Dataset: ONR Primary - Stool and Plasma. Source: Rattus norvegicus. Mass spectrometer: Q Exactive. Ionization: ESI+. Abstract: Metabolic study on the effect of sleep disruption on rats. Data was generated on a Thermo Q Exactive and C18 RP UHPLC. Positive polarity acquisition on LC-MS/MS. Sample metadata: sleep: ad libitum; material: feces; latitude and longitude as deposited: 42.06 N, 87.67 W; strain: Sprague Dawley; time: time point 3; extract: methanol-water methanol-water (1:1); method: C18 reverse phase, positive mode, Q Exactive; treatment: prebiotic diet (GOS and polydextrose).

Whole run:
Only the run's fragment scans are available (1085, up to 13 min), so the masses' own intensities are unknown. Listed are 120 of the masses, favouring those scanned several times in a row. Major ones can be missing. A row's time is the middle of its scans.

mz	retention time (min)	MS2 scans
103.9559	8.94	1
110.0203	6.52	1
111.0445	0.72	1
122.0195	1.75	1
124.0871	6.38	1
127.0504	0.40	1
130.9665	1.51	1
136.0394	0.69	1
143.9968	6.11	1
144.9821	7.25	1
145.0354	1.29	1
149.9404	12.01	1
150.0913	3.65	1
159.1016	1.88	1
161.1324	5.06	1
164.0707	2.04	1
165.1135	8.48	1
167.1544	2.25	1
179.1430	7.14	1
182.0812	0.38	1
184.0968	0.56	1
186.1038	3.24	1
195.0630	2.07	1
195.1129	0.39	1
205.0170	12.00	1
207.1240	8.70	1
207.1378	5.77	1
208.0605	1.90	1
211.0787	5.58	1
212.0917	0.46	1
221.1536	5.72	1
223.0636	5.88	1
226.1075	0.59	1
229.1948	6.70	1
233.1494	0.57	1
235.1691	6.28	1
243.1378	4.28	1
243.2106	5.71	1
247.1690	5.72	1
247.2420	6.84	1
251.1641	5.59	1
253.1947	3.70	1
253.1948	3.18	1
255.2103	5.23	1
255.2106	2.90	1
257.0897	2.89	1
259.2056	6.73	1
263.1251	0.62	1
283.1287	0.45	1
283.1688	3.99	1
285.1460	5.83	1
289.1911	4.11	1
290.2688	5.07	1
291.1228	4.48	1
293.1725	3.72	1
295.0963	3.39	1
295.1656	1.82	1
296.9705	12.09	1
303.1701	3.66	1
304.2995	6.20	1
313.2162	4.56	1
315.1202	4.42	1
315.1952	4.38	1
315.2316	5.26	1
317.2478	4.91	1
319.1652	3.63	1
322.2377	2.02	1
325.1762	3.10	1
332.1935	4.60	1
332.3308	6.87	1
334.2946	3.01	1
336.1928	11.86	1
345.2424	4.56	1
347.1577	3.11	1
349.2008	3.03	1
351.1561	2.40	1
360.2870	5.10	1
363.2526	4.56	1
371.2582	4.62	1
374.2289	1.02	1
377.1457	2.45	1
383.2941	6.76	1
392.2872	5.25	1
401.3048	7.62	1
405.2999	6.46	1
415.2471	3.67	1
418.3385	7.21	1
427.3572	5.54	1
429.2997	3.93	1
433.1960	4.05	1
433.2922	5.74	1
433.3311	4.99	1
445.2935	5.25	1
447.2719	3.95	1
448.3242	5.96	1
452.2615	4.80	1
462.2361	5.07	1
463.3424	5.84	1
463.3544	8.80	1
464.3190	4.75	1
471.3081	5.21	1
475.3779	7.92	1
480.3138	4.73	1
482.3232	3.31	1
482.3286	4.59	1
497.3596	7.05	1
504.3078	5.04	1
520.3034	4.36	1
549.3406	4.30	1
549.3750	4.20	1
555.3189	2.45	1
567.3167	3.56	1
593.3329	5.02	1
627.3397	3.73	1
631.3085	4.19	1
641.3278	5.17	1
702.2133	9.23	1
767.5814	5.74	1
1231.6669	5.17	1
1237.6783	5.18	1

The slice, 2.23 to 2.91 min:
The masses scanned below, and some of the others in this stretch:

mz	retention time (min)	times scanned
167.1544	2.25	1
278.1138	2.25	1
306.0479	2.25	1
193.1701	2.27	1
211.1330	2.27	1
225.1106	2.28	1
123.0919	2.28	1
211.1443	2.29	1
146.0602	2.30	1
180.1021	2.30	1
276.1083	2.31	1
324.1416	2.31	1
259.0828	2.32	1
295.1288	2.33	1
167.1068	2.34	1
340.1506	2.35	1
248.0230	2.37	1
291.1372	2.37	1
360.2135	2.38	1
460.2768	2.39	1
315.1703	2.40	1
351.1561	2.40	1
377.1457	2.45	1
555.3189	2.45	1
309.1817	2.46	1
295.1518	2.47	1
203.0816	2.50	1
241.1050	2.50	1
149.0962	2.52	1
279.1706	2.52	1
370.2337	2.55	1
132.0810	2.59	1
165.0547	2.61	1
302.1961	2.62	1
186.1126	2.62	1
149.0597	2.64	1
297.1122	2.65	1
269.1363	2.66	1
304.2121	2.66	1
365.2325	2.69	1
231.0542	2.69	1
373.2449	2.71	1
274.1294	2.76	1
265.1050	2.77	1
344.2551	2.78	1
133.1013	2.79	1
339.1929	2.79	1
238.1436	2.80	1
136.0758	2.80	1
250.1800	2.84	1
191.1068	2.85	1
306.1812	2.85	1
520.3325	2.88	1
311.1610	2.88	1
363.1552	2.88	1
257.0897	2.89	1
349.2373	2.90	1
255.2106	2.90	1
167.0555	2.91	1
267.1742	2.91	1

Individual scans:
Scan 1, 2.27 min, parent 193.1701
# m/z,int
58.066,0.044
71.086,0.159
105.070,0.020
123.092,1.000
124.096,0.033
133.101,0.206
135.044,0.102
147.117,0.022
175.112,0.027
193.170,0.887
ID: Tentative composition C12H21N2+. (p = 0.88).
Peaks: 193.170 C12H21N2+ precursor; 133.101 C10H13+; 123.092 C7H11N2+; 71.086 C5H11+; 58.066 C3H8N+

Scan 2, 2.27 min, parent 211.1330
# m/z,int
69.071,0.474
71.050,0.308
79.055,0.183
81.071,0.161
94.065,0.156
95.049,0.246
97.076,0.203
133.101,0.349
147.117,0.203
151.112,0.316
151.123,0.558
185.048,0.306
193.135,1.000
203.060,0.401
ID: Likely formula C12H18O3 ([M+H]+, ion C12H19O3+).

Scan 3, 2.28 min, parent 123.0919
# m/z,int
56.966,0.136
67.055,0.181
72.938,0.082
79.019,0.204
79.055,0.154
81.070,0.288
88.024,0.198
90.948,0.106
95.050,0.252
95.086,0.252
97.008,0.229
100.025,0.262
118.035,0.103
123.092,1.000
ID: Tentative composition C7H11N2+. This spectrum alone may not be enough to confirm it.

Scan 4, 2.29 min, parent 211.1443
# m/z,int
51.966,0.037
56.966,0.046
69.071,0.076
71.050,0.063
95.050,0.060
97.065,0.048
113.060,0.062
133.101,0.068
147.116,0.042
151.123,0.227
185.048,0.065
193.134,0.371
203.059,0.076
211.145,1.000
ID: Tentative composition C11H19N2O2+. (p = 0.71).
Peaks: 211.145 C11H19N2O2+ precursor; 193.134 C11H17N2O+; 151.123 C9H15N2+; 133.101 C10H13+; 113.060 C6H9O2+; 97.065 C6H9O+; 95.050 C6H7O+; 71.050 C4H7O+; 69.071 C5H9+

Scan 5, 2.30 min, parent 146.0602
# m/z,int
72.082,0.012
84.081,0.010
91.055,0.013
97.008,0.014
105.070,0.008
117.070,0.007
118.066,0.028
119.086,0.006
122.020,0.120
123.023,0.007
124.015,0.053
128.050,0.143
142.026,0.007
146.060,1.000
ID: The ion is C9H8NO+.

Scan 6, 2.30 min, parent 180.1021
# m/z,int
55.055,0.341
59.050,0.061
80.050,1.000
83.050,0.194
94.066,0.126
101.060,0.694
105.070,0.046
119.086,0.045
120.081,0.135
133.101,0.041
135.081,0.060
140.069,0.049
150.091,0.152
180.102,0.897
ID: The ion is C10H14NO2+. (p = 1.00).
Candidates for C10H14NO2 [M]+, with the chance of each: 0.29 carboxybutylpyridinium, O=C(O)CCCC[n+]1ccccc1; 0.71 other
Peaks: 180.102 C10H14NO2+ precursor; 150.091 C9H12NO+; 135.081 C9H11O+; 120.081 C8H10N+; 119.086 C9H11+; 105.070 C8H9+; 101.060 C5H9O2+; 94.066 C6H8N+; 83.050 C5H7O+; 80.050 C5H6N+; 59.050 C3H7O+; 55.055 C4H7+

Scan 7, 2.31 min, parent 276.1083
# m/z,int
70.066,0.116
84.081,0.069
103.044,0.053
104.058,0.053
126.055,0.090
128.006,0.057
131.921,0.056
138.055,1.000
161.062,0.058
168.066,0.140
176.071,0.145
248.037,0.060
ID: Tentative composition C11H18NO7+. (p = 0.72).
Candidates, with the chance of each: 0.17 CC(O)=NC1C2OCC(O2)C(O)C1OC(C)C(=O)O as [M+H]+; 0.17 N-Acetylmuramic Acid, CC(=O)NC1C(O)OC(CO)C(O)C1OC(C)C(=O)O as [M+H-H2O]+; 0.16 C=CC(=O)N(C(C)=O)C1C(O)OC(CO)C(O)C1O as [M+H]+; 0.50 other
Peaks: 176.071 C10H10NO2+; 168.066 C8H10NO3+; 138.055 C7H8NO2+; 126.055 C6H8NO2+; 84.081 C5H10N+; 70.066 C4H8N+

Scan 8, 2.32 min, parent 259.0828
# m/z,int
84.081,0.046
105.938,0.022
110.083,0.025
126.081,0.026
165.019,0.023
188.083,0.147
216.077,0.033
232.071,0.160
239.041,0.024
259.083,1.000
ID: Likely formula C12H10N4O3 ([M+H]+, ion C12H11N4O3+). (p = 0.93). Class: Pteridines and derivatives.
Candidates for C12H10N4O3 [M+H]+, with the chance of each: 0.09 8-methoxy-7-methyl-1H-benzo[g]pteridine-2,4-dione, COc1cc2nc3[nH]c(=O)[nH]c(=O)c3nc2cc1C; 0.07 11-hydroxylumichrome, Cc1cc2nc3[nH]c(=O)[nH]c(=O)c3nc2cc1CO; 0.84 other
Peaks: 259.083 C12H11N4O3+ precursor; 232.071 C11H10N3O3+; 216.077 C11H10N3O2+; 188.083 C10H10N3O+

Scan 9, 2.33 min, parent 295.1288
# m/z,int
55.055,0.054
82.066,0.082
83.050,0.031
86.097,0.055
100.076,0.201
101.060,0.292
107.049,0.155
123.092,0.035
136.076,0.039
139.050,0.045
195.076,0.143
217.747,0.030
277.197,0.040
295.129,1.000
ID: Tentative composition C14H19N2O5+. (p = 0.69).
Peaks: 295.129 C14H19N2O5+ precursor; 195.076 C9H11N2O3+; 139.050 C6H7N2O2+; 136.076 C8H10NO+; 123.092 C7H11N2+; 107.049 C7H7O+; 101.060 C5H9O2+; 100.076 C5H10NO+; 86.097 C5H12N+; 83.050 C5H7O+; 82.066 C5H8N+; 55.055 C4H7+

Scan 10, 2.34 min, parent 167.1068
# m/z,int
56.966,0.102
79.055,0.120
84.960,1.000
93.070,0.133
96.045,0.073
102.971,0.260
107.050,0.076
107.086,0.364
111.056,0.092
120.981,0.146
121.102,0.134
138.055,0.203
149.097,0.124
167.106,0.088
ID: The ion is C10H15O2+. Much of the strong signal is not assigned to this ion.

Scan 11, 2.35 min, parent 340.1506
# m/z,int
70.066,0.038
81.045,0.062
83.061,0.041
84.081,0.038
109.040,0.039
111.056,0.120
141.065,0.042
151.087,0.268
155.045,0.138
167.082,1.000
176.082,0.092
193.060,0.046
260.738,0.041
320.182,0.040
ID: By mass alone: 167.082 C8H11N2O2+, 151.087 C8H11N2O+, 111.056 C5H7N2O+, 81.045 C4H5N2+. Ranked ion formulas (unconfirmed): C15H22N3O6+, score 0.12. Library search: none.

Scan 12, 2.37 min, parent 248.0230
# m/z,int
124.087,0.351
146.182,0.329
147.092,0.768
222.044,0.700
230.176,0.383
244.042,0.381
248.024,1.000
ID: Reads as calcium adduct ion (CaC10H10NO4+). A better scan would help confirm this. (p = 0.80)

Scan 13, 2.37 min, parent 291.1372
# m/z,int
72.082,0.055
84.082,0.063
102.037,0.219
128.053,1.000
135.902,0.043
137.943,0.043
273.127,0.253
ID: Losses from the precursor: H2O to 273.127. Ranked ion formulas (unconfirmed): C12H23N2O4S+, score 0.87. Top candidate: [M+H]+ of C12H22N2O4S. Under C12H23N2O4S+: assigned ions: 273.127 C12H21N2O3S+, 128.053 C6H10NS+, 102.037 C4H8NS+, 84.082 C5H10N+, 72.082 C4H10N+. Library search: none.

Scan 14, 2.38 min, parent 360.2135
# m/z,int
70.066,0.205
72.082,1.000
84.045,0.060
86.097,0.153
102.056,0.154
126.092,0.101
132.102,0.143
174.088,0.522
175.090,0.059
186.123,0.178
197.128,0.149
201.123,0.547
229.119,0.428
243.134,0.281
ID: Likely formula C16H29N3O6 ([M+H]+, ion C16H30N3O6+). (p = 0.97).
Peaks: 243.134 C11H19N2O4+; 229.119 C10H17N2O4+; 201.123 C9H17N2O3+; 197.128 C10H17N2O2+; 186.123 C8H16N3O2+; 174.088 C6H12N3O3+; 132.102 C6H14NO2+; 126.092 C7H12NO+; 102.056 C4H8NO2+; 86.097 C5H12N+; 84.045 C4H6NO+; 72.082 C4H10N+; 70.066 C4H8N+

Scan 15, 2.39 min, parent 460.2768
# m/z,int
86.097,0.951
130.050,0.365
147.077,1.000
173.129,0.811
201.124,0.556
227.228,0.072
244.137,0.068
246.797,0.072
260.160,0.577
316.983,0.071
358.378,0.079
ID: Likely formula C20H37N5O7 ([M+H]+, ion C20H38N5O7+). (p = 0.99).
Peaks: 260.160 C11H22N3O4+; 201.124 C9H17N2O3+; 173.129 C8H17N2O2+; 147.077 C5H11N2O3+; 130.050 C5H8NO3+; 86.097 C5H12N+

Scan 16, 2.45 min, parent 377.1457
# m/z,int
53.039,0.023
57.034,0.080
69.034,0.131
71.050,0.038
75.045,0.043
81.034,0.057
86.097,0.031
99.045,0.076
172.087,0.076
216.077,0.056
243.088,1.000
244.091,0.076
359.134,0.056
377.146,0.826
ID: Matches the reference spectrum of Riboflavin. Formula C17H20N4O6, ion [M+H]+, structure c12cc(C)c(C)cc1nc1c(=O)[nH]c(=O)nc-1n2CC(O)C(O)C(O)CO. Belongs to Pteridines and derivatives.
Peaks: 377.146 C17H21N4O6+ precursor; 216.077 C11H10N3O2+; 172.087 C10H10N3+; 99.045 C5H7O2+; 81.034 C5H5O+; 75.045 C3H7O2+; 71.050 C4H7O+; 69.034 C4H5O+; 57.034 C3H5O+; 53.039 C4H5+

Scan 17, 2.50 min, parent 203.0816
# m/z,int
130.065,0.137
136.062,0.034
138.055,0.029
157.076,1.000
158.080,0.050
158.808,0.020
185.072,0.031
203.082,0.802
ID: The ion is C11H11N2O2+. (p = 1.00).
Peaks: 203.082 C11H11N2O2+ precursor; 157.076 C10H9N2+; 130.065 C9H8N+

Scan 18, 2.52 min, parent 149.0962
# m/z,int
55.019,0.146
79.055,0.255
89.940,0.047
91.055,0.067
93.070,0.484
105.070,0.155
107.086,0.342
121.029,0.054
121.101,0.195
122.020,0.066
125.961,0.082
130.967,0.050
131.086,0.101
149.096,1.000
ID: The ion is C10H13O+. (p = 1.00).
Peaks: 149.096 C10H13O+ precursor; 131.086 C10H11+; 121.101 C9H13+; 107.086 C8H11+; 105.070 C8H9+; 93.070 C7H9+; 91.055 C7H7+; 79.055 C6H7+; 55.019 C3H3O+

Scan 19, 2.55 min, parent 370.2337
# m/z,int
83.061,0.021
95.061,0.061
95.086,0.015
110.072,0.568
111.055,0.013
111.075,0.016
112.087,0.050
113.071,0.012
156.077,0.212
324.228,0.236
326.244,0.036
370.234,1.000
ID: Tentative composition C18H32N3O5+. (p = 0.84). Class: Carboxylic acids and derivatives.
Peaks: 370.234 C18H32N3O5+ precursor; 326.244 C17H32N3O3+; 324.228 C17H30N3O3+; 156.077 C6H10N3O2+; 112.087 C5H10N3+; 110.072 C5H8N3+; 95.061 C5H7N2+

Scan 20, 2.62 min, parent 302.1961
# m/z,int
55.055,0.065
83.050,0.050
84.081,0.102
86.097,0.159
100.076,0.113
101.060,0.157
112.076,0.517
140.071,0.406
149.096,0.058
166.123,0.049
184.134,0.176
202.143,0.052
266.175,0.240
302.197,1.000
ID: Likely formula C15H27NO5 ([M+H]+, ion C15H28NO5+). (p = 0.92).
Peaks: 302.197 C15H28NO5+ precursor; 266.175 C15H24NO3+; 184.134 C10H18NO2+; 166.123 C10H16NO+; 149.096 C10H13O+; 140.071 C7H10NO2+; 112.076 C6H10NO+; 101.060 C5H9O2+; 100.076 C5H10NO+; 86.097 C5H12N+; 84.081 C5H10N+; 83.050 C5H7O+; 55.055 C4H7+

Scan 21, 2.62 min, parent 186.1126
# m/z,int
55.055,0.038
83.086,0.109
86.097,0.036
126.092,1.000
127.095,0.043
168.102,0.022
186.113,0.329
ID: The ion is C9H16NO3+. (p = 0.99).
Peaks: 186.113 C9H16NO3+ precursor; 126.092 C7H12NO+; 83.086 C6H11+

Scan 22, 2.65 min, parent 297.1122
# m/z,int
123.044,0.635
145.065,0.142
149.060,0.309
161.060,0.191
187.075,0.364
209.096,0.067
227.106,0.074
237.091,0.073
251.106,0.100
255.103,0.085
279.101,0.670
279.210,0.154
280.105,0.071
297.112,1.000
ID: The ion is C18H17O4+. (p = 0.99).
Peaks: 297.112 C18H17O4+ precursor; 279.101 C18H15O3+; 255.103 C16H15O3+; 251.106 C17H15O2+; 237.091 C16H13O2+; 209.096 C15H13O+; 187.075 C12H11O2+; 161.060 C10H9O2+; 149.060 C9H9O2+; 145.065 C10H9O+; 123.044 C7H7O2+

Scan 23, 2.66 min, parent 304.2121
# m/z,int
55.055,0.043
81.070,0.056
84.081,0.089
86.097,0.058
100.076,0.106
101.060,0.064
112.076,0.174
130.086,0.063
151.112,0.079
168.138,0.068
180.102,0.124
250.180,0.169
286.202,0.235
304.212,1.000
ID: Likely formula C15H29NO5 ([M+H]+, ion C15H30NO5+). (p = 0.97).
Peaks: 304.212 C15H30NO5+ precursor; 286.202 C15H28NO4+; 250.180 C15H24NO2+; 168.138 C10H18NO+; 151.112 C10H15O+; 130.086 C6H12NO2+; 112.076 C6H10NO+; 101.060 C5H9O2+; 100.076 C5H10NO+; 86.097 C5H12N+; 84.081 C5H10N+; 81.070 C6H9+; 55.055 C4H7+

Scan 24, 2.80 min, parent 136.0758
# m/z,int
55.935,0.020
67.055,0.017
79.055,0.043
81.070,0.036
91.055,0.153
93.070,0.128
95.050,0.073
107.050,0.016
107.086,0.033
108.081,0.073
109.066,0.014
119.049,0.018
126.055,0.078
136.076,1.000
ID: The ion is C8H10NO+. May be an in-source fragment. (p = 1.00).
Peaks: 136.076 C8H10NO+ precursor; 119.049 C8H7O+; 109.066 C7H9O+; 108.081 C7H10N+; 107.050 C7H7O+; 95.050 C6H7O+; 93.070 C7H9+; 91.055 C7H7+; 81.070 C6H9+; 79.055 C6H7+; 67.055 C5H7+

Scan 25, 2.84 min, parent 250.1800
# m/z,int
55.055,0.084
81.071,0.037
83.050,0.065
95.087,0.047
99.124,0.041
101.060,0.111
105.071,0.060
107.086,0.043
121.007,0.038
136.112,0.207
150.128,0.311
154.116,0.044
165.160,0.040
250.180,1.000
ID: The ion is C15H24NO2+. (p = 1.00).
Peaks: 250.180 C15H24NO2+ precursor; 150.128 C10H16N+; 136.112 C9H14N+; 107.086 C8H11+; 105.071 C8H9+; 101.060 C5H9O2+; 95.087 C7H11+; 83.050 C5H7O+; 81.071 C6H9+; 55.055 C4H7+

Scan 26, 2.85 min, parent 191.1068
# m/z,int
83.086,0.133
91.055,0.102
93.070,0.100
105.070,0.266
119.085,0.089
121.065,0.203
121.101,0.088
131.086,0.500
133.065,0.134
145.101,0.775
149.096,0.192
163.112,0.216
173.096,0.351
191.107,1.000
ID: The ion is C12H15O2+. (p = 1.00).
Peaks: 191.107 C12H15O2+ precursor; 173.096 C12H13O+; 163.112 C11H15O+; 149.096 C10H13O+; 145.101 C11H13+; 133.065 C9H9O+; 131.086 C10H11+; 121.101 C9H13+; 121.065 C8H9O+; 119.085 C9H11+; 105.070 C8H9+; 93.070 C7H9+; 91.055 C7H7+; 83.086 C6H11+

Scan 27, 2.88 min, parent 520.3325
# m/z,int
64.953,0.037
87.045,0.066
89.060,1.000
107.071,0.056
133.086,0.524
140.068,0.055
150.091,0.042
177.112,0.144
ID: undecaethylene glycol, OCCOCCOCCOCCOCCOCCOCCOCCOCCOCCOCCO; C22H46O12, [M+NH4]+. No standard was run. (p = 0.95). Class: Organooxygen compounds.
Candidates for C22H46O12 [M+NH4]+, with the chance of each: 0.95 undecaethylene glycol, OCCOCCOCCOCCOCCOCCOCCOCCOCCOCCOCCO; 0.05 other
Peaks: 177.112 C8H17O4+ (piece *CCOCCOCCOCCO); 150.091 C9H12NO+; 133.086 C6H13O3+ (piece *CCOCCOCCO); 107.071 C4H11O3+ (piece *OCCOCCO); 89.060 C4H9O2+ (piece *CCOCCO); 87.045 C4H7O2+

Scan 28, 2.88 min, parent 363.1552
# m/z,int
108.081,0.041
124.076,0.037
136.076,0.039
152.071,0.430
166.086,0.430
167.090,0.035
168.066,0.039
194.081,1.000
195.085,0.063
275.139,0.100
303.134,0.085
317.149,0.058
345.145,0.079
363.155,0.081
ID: Tentative composition C18H23N2O6+. (p = 0.50).
Peaks: 363.155 C18H23N2O6+ precursor; 345.145 C18H21N2O5+; 317.149 C17H21N2O4+; 303.134 C16H19N2O4+; 275.139 C15H19N2O3+; 194.081 C10H12NO3+; 166.086 C9H12NO2+; 152.071 C8H10NO2+; 108.081 C7H10N+

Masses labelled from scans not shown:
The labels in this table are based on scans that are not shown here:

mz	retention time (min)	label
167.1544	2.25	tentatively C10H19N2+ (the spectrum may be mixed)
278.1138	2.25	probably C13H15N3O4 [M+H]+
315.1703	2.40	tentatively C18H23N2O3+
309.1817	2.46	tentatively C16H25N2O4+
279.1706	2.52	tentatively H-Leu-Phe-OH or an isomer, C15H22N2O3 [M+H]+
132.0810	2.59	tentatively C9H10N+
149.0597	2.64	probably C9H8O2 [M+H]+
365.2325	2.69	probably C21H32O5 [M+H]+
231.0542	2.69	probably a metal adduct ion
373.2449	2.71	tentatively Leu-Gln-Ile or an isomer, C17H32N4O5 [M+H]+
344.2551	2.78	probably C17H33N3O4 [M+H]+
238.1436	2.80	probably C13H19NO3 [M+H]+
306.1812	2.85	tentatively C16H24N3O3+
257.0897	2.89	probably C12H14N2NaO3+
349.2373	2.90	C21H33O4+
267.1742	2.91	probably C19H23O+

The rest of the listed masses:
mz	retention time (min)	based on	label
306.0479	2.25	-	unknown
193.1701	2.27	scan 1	tentatively C12H21N2+
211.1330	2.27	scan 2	probably C12H18O3 [M+H]+
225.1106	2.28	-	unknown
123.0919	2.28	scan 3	tentatively C7H11N2+
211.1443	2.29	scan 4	tentatively C11H19N2O2+
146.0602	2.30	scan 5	probably C9H8NO+
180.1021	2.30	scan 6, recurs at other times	C10H14NO2+ (perhaps background, or a peak's tail)
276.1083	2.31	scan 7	tentatively C11H18NO7+
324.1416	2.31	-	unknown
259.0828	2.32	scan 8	probably C12H10N4O3 [M+H]+
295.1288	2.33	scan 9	tentatively C14H19N2O5+
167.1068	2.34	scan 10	probably C10H15O2+ (the spectrum may be mixed)
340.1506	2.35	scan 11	unknown
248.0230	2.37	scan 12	probably a calcium adduct ion
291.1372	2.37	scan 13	unknown
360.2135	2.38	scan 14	probably C16H29N3O6 [M+H]+
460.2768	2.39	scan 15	probably C20H37N5O7 [M+H]+
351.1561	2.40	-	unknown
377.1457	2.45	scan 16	putatively Riboflavin, C17H20N4O6 [M+H]+
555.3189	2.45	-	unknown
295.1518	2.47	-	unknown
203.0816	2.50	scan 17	C11H11N2O2+
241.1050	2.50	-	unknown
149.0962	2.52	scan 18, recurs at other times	C10H13O+ (perhaps background, or a peak's tail)
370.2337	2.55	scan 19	tentatively C18H32N3O5+
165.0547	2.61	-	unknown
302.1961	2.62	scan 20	probably C15H27NO5 [M+H]+
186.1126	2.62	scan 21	C9H16NO3+
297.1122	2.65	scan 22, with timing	probably [2M+H]+ of the molecule that gives 149.0597 (C9H8O2)
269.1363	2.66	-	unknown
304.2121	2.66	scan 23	probably C15H29NO5 [M+H]+
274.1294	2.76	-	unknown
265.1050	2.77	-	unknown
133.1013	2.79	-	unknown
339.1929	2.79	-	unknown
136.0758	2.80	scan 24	C8H10NO+
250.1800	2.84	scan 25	C15H24NO2+
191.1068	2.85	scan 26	C12H15O2+
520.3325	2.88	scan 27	undecaethylene glycol, C22H46O12 [M+NH4]+, usually a lab contaminant
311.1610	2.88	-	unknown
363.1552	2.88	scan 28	tentatively C18H23N2O6+
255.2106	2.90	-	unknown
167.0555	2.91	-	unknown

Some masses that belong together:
- At 2.64 min, 2 masses probably come from one molecule, C9H8O2: 149.0597 [M+H]+ and 297.1122 [2M+H]+.